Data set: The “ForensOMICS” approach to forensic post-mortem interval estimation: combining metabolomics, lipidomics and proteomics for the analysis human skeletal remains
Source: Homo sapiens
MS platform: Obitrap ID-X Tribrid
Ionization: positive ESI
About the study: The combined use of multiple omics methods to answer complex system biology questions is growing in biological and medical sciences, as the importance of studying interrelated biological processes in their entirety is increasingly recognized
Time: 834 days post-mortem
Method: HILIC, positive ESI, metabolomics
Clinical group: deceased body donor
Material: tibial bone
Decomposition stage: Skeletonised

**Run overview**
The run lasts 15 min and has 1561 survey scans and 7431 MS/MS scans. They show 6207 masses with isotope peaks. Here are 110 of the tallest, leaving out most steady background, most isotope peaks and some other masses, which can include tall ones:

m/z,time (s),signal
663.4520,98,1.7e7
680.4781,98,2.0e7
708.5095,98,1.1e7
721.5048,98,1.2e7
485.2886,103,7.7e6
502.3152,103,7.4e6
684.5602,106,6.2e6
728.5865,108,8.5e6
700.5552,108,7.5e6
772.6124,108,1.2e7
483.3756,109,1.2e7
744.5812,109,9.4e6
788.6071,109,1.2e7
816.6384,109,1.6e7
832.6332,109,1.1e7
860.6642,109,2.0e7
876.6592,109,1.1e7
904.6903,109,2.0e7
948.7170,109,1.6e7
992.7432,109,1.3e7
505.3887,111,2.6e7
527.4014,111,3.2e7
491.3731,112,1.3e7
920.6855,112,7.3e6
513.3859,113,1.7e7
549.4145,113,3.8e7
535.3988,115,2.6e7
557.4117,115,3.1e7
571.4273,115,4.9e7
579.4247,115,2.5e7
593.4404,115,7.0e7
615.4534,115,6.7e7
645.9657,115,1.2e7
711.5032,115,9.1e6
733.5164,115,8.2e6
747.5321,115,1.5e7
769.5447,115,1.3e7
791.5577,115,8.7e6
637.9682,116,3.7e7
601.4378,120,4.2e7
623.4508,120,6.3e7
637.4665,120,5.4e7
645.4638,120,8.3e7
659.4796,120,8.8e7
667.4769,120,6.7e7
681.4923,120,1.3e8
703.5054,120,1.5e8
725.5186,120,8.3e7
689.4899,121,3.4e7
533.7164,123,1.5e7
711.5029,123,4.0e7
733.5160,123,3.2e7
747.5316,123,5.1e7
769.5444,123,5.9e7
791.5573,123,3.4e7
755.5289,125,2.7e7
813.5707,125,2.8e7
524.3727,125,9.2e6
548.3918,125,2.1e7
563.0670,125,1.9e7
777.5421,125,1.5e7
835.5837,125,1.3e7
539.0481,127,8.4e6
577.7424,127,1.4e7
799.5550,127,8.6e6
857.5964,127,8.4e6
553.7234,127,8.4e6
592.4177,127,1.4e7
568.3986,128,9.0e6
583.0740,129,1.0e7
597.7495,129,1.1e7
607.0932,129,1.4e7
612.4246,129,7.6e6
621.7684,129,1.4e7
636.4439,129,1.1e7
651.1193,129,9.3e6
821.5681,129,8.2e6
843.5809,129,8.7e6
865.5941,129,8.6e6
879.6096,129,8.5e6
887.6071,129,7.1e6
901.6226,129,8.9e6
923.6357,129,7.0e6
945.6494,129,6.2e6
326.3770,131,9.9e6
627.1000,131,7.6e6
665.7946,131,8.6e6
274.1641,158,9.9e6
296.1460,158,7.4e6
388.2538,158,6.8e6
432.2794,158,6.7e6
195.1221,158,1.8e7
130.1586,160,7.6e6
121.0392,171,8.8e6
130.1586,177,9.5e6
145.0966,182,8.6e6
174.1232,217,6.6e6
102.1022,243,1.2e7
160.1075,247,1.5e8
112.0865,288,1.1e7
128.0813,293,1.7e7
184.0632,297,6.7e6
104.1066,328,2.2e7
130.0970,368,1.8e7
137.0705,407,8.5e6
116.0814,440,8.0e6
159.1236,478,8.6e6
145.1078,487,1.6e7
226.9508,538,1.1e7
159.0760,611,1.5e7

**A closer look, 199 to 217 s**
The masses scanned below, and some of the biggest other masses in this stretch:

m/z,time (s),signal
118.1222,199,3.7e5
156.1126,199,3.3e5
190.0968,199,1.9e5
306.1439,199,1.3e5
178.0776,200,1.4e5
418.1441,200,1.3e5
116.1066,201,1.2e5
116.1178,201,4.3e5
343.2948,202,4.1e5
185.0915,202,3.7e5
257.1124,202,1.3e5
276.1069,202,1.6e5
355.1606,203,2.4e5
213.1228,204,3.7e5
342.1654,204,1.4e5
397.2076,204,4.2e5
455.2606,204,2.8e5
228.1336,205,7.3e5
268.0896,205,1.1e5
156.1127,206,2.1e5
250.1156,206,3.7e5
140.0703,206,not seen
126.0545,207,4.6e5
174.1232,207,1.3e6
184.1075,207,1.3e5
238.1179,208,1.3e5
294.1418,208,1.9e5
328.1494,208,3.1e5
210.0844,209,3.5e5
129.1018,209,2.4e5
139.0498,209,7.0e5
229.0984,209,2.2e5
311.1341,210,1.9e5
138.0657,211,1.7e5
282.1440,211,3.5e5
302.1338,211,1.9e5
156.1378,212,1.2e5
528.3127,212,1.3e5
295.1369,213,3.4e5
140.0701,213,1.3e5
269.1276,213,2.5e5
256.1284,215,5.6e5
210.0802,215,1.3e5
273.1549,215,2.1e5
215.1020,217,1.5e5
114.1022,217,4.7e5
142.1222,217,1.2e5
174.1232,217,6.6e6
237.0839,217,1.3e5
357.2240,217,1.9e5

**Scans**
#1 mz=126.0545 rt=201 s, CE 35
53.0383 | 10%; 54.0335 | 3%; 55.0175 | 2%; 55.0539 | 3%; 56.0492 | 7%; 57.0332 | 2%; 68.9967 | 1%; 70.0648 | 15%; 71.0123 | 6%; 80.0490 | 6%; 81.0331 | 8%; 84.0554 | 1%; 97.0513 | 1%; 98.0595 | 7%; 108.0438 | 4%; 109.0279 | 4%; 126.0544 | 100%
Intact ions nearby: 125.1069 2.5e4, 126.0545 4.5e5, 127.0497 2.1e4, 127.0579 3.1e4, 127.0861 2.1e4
Ion formula C6H8NO2+; adduct and structure open. (p = 1.00).
Peak assignments: 53.0383 C4H5+ loss of C2H3NO2; 54.0335 C3H4N+ loss of C3H4O2; 55.0175 C3H3O+ loss of C3H5NO; 55.0539 C4H7+ loss of C2HNO2; 56.0492 C3H6N+ loss of C3H2O2; 57.0332 C3H5O+ loss of C3H3NO; 68.9967 C3HO2+ loss of C3H7N; 70.0648 C4H8N+ loss of C2O2; 71.0123 C3H3O2+ loss of C3H5N; 80.0490 C5H6N+ loss of CH2O2; 81.0331 C5H5O+ loss of CH3NO; 98.0595 C5H8NO+ loss of CO; 108.0438 C6H6NO+ loss of H2O; 109.0279 C6H5O2+ loss of NH3; 126.0544 C6H8NO2+ (precursor)

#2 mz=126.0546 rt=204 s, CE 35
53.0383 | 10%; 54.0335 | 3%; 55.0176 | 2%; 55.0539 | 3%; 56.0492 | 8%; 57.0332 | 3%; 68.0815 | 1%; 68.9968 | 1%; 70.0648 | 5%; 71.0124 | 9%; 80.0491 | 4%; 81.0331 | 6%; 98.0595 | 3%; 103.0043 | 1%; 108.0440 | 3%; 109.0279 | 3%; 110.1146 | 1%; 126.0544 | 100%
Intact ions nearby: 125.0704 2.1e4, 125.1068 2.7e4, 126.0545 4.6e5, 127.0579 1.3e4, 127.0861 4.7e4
Ion formula C6H8NO2+; adduct and structure open. (p = 1.00).
Peak assignments: 53.0383 C4H5+ loss of C2H3NO2; 54.0335 C3H4N+ loss of C3H4O2; 55.0176 C3H3O+ loss of C3H5NO; 55.0539 C4H7+ loss of C2HNO2; 56.0492 C3H6N+ loss of C3H2O2; 57.0332 C3H5O+ loss of C3H3NO; 68.9968 C3HO2+ loss of C3H7N; 70.0648 C4H8N+ loss of C2O2; 71.0124 C3H3O2+ loss of C3H5N; 80.0491 C5H6N+ loss of CH2O2; 81.0331 C5H5O+ loss of CH3NO; 98.0595 C5H8NO+ loss of CO; 108.0440 C6H6NO+ loss of H2O; 109.0279 C6H5O2+ loss of NH3; 126.0544 C6H8NO2+ (precursor)

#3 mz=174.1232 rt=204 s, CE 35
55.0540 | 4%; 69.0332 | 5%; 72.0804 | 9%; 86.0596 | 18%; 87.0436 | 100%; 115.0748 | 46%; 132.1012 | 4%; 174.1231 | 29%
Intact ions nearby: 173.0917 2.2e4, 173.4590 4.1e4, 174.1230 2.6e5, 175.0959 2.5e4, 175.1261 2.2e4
Likely formula C7H15N3O2 ([M+H]+, ion C7H16N3O2+). (p = 0.97). Class: Carboxylic acids and derivatives.
Peak assignments: 69.0332 C4H5O+; 72.0804 C4H10N+; 86.0596 C4H8NO+ loss of C3H8N2O; 87.0436 C4H7O2+ loss of C3H9N3; 115.0748 C6H11O2+ loss of CH5N3; 174.1231 C7H16N3O2+ (precursor)
Structure candidates for C7H15N3O2 [M+H]+, most likely first: ethyl 4-(diaminomethylideneamino)butanoate, CCOC(=O)CCCNC(=N)N (in silico), p=0.17; something else, p=0.83

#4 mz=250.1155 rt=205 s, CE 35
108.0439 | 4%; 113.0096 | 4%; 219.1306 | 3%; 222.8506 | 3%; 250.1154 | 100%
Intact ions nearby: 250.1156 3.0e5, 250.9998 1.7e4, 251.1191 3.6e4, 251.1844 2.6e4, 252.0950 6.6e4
Likely formula C10H17N3O3 ([M+Na]+, ion C10H17N3NaO3+). This ion alone may not settle the call. (p = 0.92).
Peak assignments: 108.0439 C6H6NO+; 250.1154 C10H17N3NaO3+ (precursor)

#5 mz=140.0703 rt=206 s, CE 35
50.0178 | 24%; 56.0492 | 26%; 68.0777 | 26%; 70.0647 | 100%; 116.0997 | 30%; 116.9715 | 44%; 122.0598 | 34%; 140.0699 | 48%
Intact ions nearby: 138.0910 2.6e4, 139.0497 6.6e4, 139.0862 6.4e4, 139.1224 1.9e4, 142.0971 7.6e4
Ion formula C7H10NO2+; adduct and structure open. (p = 0.99).
Peak assignments: 56.0492 C3H6N+ loss of C4H4O2; 70.0647 C4H8N+ loss of C3H2O2; 122.0598 C7H8NO+ loss of H2O; 140.0699 C7H10NO2+ (precursor)
Structure candidates, most likely first: N-acetylproline, CC(=O)N1CCCC1C(=O)O as [M+H-H2O]+, p=0.26; C=C1OC(=O)N2CCCC12 as [M+H]+, p=0.07; something else, p=0.67

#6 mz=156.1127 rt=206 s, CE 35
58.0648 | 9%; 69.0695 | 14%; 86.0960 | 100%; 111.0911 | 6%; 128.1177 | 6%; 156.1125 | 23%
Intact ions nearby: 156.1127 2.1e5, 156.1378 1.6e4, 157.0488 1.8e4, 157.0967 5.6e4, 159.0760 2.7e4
Likely formula C7H13N3O ([M+H]+, ion C7H14N3O+). (p = 0.96).
Peak assignments: 58.0648 C3H8N+ loss of C4H6N2O; 69.0695 C5H9+ loss of C2H5N3O; 86.0960 C5H12N+ loss of C2H2N2O; 111.0911 C6H11N2+ loss of CH3NO; 128.1177 C6H14N3+ loss of CO; 156.1125 C7H14N3O+ (precursor)
Structure candidates for C7H13N3O [M+H]+, most likely first: 2-amino-4-butan-2-yl-1,4-dihydroimidazol-5-one, CCC(C)C1N=C(N)NC1=O, p=0.12; something else, p=0.88

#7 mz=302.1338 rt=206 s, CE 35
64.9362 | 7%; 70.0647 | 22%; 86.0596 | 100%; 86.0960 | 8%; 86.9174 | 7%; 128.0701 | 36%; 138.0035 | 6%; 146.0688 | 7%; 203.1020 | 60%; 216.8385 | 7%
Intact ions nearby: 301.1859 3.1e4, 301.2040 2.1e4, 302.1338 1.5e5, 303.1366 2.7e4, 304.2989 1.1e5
Likely formula C12H19N3O6 ([M+H]+, ion C12H20N3O6+). (p = 0.85).
Peak assignments: 70.0647 C4H8N+; 86.0596 C4H8NO+; 86.0960 C5H12N+; 128.0701 C6H10NO2+; 138.0035 C2H4NO6+; 203.1020 C8H15N2O4+ loss of C4H5NO2

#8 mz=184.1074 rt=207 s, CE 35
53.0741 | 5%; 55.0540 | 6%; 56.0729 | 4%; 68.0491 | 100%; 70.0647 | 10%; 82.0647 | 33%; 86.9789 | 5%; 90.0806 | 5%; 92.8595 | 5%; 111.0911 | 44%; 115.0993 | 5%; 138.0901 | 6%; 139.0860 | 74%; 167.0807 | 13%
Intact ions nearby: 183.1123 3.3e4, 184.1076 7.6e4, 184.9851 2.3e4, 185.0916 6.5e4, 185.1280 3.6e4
Likely formula C8H13N3O2 ([M+H]+, ion C8H14N3O2+). (p = 0.96). Class: Carboxylic acids and derivatives.
Peak assignments: 55.0540 C4H7+; 68.0491 C4H6N+; 70.0647 C4H8N+; 82.0647 C5H8N+; 111.0911 C6H11N2+ loss of C2H3NO2; 139.0860 C7H11N2O+ loss of CH3NO; 167.0807 C8H11N2O2+ loss of NH3

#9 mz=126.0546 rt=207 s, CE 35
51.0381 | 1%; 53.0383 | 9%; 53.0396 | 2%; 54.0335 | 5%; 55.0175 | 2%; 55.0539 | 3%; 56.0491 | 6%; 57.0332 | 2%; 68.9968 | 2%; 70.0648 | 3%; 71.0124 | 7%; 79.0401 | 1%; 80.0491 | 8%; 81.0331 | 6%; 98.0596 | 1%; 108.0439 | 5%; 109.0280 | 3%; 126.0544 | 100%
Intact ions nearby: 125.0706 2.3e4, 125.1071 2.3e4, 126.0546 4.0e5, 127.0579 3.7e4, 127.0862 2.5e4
Ion formula C6H8NO2+; adduct and structure open. (p = 1.00).
Peak assignments: 53.0383 C4H5+ loss of C2H3NO2; 54.0335 C3H4N+ loss of C3H4O2; 55.0175 C3H3O+ loss of C3H5NO; 55.0539 C4H7+ loss of C2HNO2; 56.0491 C3H6N+ loss of C3H2O2; 57.0332 C3H5O+ loss of C3H3NO; 68.9968 C3HO2+ loss of C3H7N; 70.0648 C4H8N+ loss of C2O2; 71.0124 C3H3O2+ loss of C3H5N; 80.0491 C5H6N+ loss of CH2O2; 81.0331 C5H5O+ loss of CH3NO; 98.0596 C5H8NO+ loss of CO; 108.0439 C6H6NO+ loss of H2O; 109.0280 C6H5O2+ loss of NH3; 126.0544 C6H8NO2+ (precursor)

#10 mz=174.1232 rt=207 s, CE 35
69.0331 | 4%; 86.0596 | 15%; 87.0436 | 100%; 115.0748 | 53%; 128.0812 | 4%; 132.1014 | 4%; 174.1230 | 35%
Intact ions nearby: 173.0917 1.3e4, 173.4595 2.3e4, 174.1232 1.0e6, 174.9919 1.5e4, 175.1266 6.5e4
Likely formula C7H15N3O2 ([M+H]+, ion C7H16N3O2+). (p = 0.99). Class: Carboxylic acids and derivatives.
Peak assignments: 69.0331 C4H5O+; 86.0596 C4H8NO+ loss of C3H8N2O; 87.0436 C4H7O2+ loss of C3H9N3; 115.0748 C6H11O2+ loss of CH5N3; 128.0812 C5H10N3O+ loss of C2H6O; 174.1230 C7H16N3O2+ (precursor)
Structure candidates for C7H15N3O2 [M+H]+, most likely first: ethyl 4-(diaminomethylideneamino)butanoate, CCOC(=O)CCCNC(=N)N (in silico), p=0.17; something else, p=0.83

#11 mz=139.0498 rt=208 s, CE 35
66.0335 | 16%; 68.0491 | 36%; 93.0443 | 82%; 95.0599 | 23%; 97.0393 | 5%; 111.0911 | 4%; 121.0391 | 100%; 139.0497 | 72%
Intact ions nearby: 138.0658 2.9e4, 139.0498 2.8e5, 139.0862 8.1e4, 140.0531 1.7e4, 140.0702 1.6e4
[M+H]+ of Urocanic acid (C6H6N2O2); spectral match. [nH]1cncc1C=CC(=O)O. Compound class: Azoles.
Peak assignments: 66.0335 C4H4N+ loss of C2H3NO2; 68.0491 C4H6N+ loss of C2HNO2; 93.0443 C5H5N2+ loss of CH2O2; 95.0599 C5H7N2+ loss of CO2; 97.0393 C4H5N2O+ loss of C2H2O; 121.0391 C6H5N2O+ loss of H2O; 139.0497 C6H7N2O2+ (precursor)

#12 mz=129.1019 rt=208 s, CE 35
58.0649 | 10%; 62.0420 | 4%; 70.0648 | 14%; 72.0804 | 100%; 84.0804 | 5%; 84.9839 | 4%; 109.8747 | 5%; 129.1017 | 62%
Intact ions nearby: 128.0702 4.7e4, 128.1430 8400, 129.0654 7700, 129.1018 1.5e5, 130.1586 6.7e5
Ion formula C6H13N2O+; adduct and structure open. Possibly formed in the source. (p = 1.00).
Peak assignments: 58.0649 C3H8N+ loss of C3H5NO; 70.0648 C4H8N+ loss of C2H5NO; 72.0804 C4H10N+ loss of C2H3NO; 84.0804 C5H10N+ loss of CH3NO; 129.1017 C6H13N2O+ (precursor)

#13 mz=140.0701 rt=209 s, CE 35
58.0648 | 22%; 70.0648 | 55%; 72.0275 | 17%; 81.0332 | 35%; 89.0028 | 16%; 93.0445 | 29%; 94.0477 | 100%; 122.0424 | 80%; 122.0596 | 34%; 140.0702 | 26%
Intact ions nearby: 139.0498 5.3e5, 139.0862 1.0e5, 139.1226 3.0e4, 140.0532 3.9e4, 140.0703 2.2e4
Ion formula probably C7H10NO2+. The spectrum may be mixed.

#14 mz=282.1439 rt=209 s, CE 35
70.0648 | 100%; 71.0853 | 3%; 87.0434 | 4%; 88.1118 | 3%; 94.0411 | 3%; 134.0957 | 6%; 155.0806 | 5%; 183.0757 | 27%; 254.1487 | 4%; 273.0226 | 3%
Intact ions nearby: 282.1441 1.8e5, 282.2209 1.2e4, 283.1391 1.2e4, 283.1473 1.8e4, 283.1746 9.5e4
Ion formula probably C13H20N3O4+. (p = 0.78).
Peak assignments: 70.0648 C4H8N+; 134.0957 C9H12N+; 155.0806 C7H11N2O2+; 183.0757 C8H11N2O3+ loss of C5H9NO; 254.1487 C12H20N3O3+ loss of CO

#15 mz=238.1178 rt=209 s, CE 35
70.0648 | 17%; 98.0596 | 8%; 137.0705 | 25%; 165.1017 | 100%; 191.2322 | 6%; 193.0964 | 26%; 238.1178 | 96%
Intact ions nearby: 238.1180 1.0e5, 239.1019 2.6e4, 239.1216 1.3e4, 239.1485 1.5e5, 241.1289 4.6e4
Ion formula probably C11H16N3O3+. (p = 0.86).
Peak assignments: 70.0648 C4H8N+; 98.0596 C5H8NO+; 137.0705 C7H9N2O+; 165.1017 C9H13N2O+ loss of C2H3NO2; 193.0964 C10H13N2O2+ loss of CH3NO; 238.1178 C11H16N3O3+ (precursor)
Structure candidates for C11H15N3O3 [M+H]+, most likely first: Cc1nc2n(c(=O)c1C)C(C)C(C(N)=O)OC2, p=0.10; something else, p=0.90

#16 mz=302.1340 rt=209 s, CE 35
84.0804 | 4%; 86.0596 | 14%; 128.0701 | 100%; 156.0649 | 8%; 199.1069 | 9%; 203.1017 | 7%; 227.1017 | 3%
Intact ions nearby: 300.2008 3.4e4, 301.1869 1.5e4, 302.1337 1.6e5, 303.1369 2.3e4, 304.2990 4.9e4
Likely formula C12H19N3O6 ([M+H]+, ion C12H20N3O6+). (p = 0.98).
Peak assignments: 86.0596 C4H8NO+; 128.0701 C6H10NO2+; 156.0649 C7H10NO3+; 199.1069 C9H15N2O3+; 203.1017 C8H15N2O4+ loss of C4H5NO2
Structure candidates for C12H19N3O6 [M+H]+, most likely first: COC(=O)N1CCCC1C(=O)NC(C)C(=O)NCC(=O)O (in silico), p=0.21; something else, p=0.79

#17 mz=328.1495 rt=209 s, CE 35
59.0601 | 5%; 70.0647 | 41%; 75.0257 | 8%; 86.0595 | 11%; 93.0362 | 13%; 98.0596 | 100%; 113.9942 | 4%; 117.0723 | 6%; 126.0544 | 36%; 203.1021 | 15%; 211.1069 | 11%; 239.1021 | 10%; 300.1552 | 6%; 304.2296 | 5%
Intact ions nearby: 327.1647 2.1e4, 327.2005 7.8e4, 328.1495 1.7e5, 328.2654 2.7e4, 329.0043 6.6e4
Likely formula C14H21N3O6 ([M+H]+, ion C14H22N3O6+). (p = 0.98).
Peak assignments: 59.0601 C2H7N2+; 70.0647 C4H8N+; 86.0595 C4H8NO+; 98.0596 C5H8NO+; 126.0544 C6H8NO2+; 203.1021 C8H15N2O4+; 211.1069 C10H15N2O3+; 239.1021 C11H15N2O4+ loss of C3H7NO2
Structure candidates for C14H21N3O6 [M+H]+, most likely first: CC(NC(=O)C1CC(O)CN1C(=O)C1CCCN1C=O)C(=O)O (in silico), p=0.22; something else, p=0.78

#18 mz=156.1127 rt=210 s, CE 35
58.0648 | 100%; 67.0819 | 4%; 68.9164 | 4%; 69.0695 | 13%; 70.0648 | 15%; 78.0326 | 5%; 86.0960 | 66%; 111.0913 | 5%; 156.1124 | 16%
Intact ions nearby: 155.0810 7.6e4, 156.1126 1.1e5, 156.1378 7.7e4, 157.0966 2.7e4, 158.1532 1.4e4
Ion formula C7H14N3O+; adduct and structure open. (p = 0.99).
Peak assignments: 58.0648 C3H8N+ loss of C4H6N2O; 69.0695 C5H9+ loss of C2H5N3O; 70.0648 C4H8N+ loss of C3H6N2O; 78.0326 C5H4N+; 86.0960 C5H12N+ loss of C2H2N2O; 111.0913 C6H11N2+ loss of CH3NO; 156.1124 C7H14N3O+ (precursor)

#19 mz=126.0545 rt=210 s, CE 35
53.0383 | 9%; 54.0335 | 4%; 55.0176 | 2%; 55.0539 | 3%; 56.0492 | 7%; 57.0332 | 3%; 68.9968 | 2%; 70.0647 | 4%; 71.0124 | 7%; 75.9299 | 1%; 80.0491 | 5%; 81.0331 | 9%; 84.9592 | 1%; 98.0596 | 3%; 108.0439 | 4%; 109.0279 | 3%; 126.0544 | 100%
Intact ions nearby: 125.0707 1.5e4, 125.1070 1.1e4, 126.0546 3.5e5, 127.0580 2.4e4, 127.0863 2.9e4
Ion formula C6H8NO2+; adduct and structure open. (p = 1.00).
Peak assignments: 53.0383 C4H5+ loss of C2H3NO2; 54.0335 C3H4N+ loss of C3H4O2; 55.0176 C3H3O+ loss of C3H5NO; 55.0539 C4H7+ loss of C2HNO2; 56.0492 C3H6N+ loss of C3H2O2; 57.0332 C3H5O+ loss of C3H3NO; 68.9968 C3HO2+ loss of C3H7N; 70.0647 C4H8N+ loss of C2O2; 71.0124 C3H3O2+ loss of C3H5N; 80.0491 C5H6N+ loss of CH2O2; 81.0331 C5H5O+ loss of CH3NO; 98.0596 C5H8NO+ loss of CO; 108.0439 C6H6NO+ loss of H2O; 109.0279 C6H5O2+ loss of NH3; 126.0544 C6H8NO2+ (precursor)

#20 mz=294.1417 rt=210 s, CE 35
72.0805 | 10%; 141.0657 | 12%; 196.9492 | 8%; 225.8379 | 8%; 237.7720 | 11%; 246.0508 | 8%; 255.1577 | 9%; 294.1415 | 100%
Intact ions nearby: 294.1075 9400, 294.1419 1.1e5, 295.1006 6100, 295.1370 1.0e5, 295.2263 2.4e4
Ion formula C12H21N3NaO4+; adduct and structure open. This ion alone may not settle the call.

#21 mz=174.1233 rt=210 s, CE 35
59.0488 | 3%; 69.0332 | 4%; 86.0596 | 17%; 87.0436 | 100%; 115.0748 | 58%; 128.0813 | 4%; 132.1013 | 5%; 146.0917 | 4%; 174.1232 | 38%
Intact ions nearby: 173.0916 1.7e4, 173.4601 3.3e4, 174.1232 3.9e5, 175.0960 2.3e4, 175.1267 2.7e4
Likely formula C7H15N3O2 ([M+H]+, ion C7H16N3O2+). (p = 0.99).
Peak assignments: 69.0332 C4H5O+; 86.0596 C4H8NO+ loss of C3H8N2O; 87.0436 C4H7O2+ loss of C3H9N3; 115.0748 C6H11O2+ loss of CH5N3; 128.0813 C5H10N3O+ loss of C2H6O; 132.1013 C6H14NO2+ loss of CH2N2; 174.1232 C7H16N3O2+ (precursor)
Structure candidates for C7H15N3O2 [M+H]+, most likely first: ethyl 4-(diaminomethylideneamino)butanoate, CCOC(=O)CCCNC(=N)N (in silico), p=0.17; something else, p=0.83

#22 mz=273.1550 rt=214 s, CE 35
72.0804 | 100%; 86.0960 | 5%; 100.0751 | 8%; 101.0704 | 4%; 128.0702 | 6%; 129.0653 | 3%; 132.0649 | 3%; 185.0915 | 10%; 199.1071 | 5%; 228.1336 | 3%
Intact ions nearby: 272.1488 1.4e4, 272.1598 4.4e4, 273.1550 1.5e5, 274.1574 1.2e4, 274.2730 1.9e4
Likely formula C11H20N4O4 ([M+H]+, ion C11H21N4O4+). (p = 0.79).
Peak assignments: 72.0804 C4H10N+; 86.0960 C5H12N+; 100.0751 C5H10NO+; 101.0704 C4H9N2O+; 128.0702 C6H10NO2+; 185.0915 C8H13N2O3+ loss of C3H8N2O; 199.1071 C9H15N2O3+ loss of C2H6N2O
Structure candidates for C11H20N4O4 [M+H]+, most likely first: CC(NC(=O)C(NC=O)C(C)C)C(=O)NCC(N)=O (in silico), p=0.13; something else, p=0.87

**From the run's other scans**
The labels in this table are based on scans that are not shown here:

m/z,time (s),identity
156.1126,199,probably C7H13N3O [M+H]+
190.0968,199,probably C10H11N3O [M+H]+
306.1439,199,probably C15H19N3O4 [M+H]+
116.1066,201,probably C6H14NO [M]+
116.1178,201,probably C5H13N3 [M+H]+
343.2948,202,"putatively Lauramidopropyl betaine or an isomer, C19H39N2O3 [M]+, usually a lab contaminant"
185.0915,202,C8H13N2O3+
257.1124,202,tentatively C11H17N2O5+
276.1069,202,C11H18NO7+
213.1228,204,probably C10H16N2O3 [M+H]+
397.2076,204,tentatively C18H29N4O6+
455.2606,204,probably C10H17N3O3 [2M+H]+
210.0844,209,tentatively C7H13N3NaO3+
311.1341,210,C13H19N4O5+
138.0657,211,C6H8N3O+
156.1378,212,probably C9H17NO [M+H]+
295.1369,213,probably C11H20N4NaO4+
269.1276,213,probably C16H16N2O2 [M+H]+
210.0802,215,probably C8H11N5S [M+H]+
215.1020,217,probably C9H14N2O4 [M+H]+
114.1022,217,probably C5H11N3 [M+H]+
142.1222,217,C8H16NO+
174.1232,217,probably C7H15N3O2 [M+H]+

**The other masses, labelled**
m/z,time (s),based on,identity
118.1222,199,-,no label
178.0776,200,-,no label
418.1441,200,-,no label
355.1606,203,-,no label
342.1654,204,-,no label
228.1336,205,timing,probably [M+H]+ of the molecule that gives 250.1156 (C10H17N3O3)
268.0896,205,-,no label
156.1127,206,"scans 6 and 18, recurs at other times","probably C7H13N3O [M+H]+ (perhaps background, or a peak's tail)"
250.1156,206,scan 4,probably C10H17N3O3 [M+Na]+
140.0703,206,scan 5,"C7H10NO2+ (not in the survey scan, so doubtful)"
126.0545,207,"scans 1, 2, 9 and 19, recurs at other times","C6H8NO2+ (perhaps background, or a peak's tail)"
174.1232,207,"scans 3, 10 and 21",probably C7H15N3O2 [M+H]+
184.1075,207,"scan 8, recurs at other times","probably C8H13N3O2 [M+H]+ (perhaps background, or a peak's tail)"
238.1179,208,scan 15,tentatively C11H16N3O3+
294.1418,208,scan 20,probably C12H21N3NaO4+
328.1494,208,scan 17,probably C14H21N3O6 [M+H]+
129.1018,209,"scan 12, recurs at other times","C6H13N2O+ (perhaps background, or a peak's tail)"
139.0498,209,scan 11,"putatively Urocanic acid, C6H6N2O2 [M+H]+"
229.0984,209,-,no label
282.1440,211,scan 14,tentatively C13H20N3O4+
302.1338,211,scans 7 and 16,probably C12H19N3O6 [M+H]+
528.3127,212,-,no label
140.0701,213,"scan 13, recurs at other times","tentatively C7H10NO2+ (the spectrum may be mixed) (perhaps background, or a peak's tail)"
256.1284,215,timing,probably [M+H-NH3]+ of the molecule that gives 273.1549 (C11H20N4O4)
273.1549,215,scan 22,probably C11H20N4O4 [M+H]+
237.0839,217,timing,probably [M+Na]+ of the molecule that gives 215.1020 (C9H14N2O4)
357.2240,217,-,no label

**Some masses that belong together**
- At 206 s, 2 masses probably come from one molecule, C10H17N3O3: 250.1156 [M+Na]+ and 228.1336 [M+H]+.
- At 215 s, 2 masses probably come from one molecule, C11H20N4O4: 273.1549 [M+H]+ and 256.1284 [M+H-NH3]+.
- At 217 s, 2 masses probably come from one molecule, C9H14N2O4: 215.1020 [M+H]+ and 237.0839 [M+Na]+.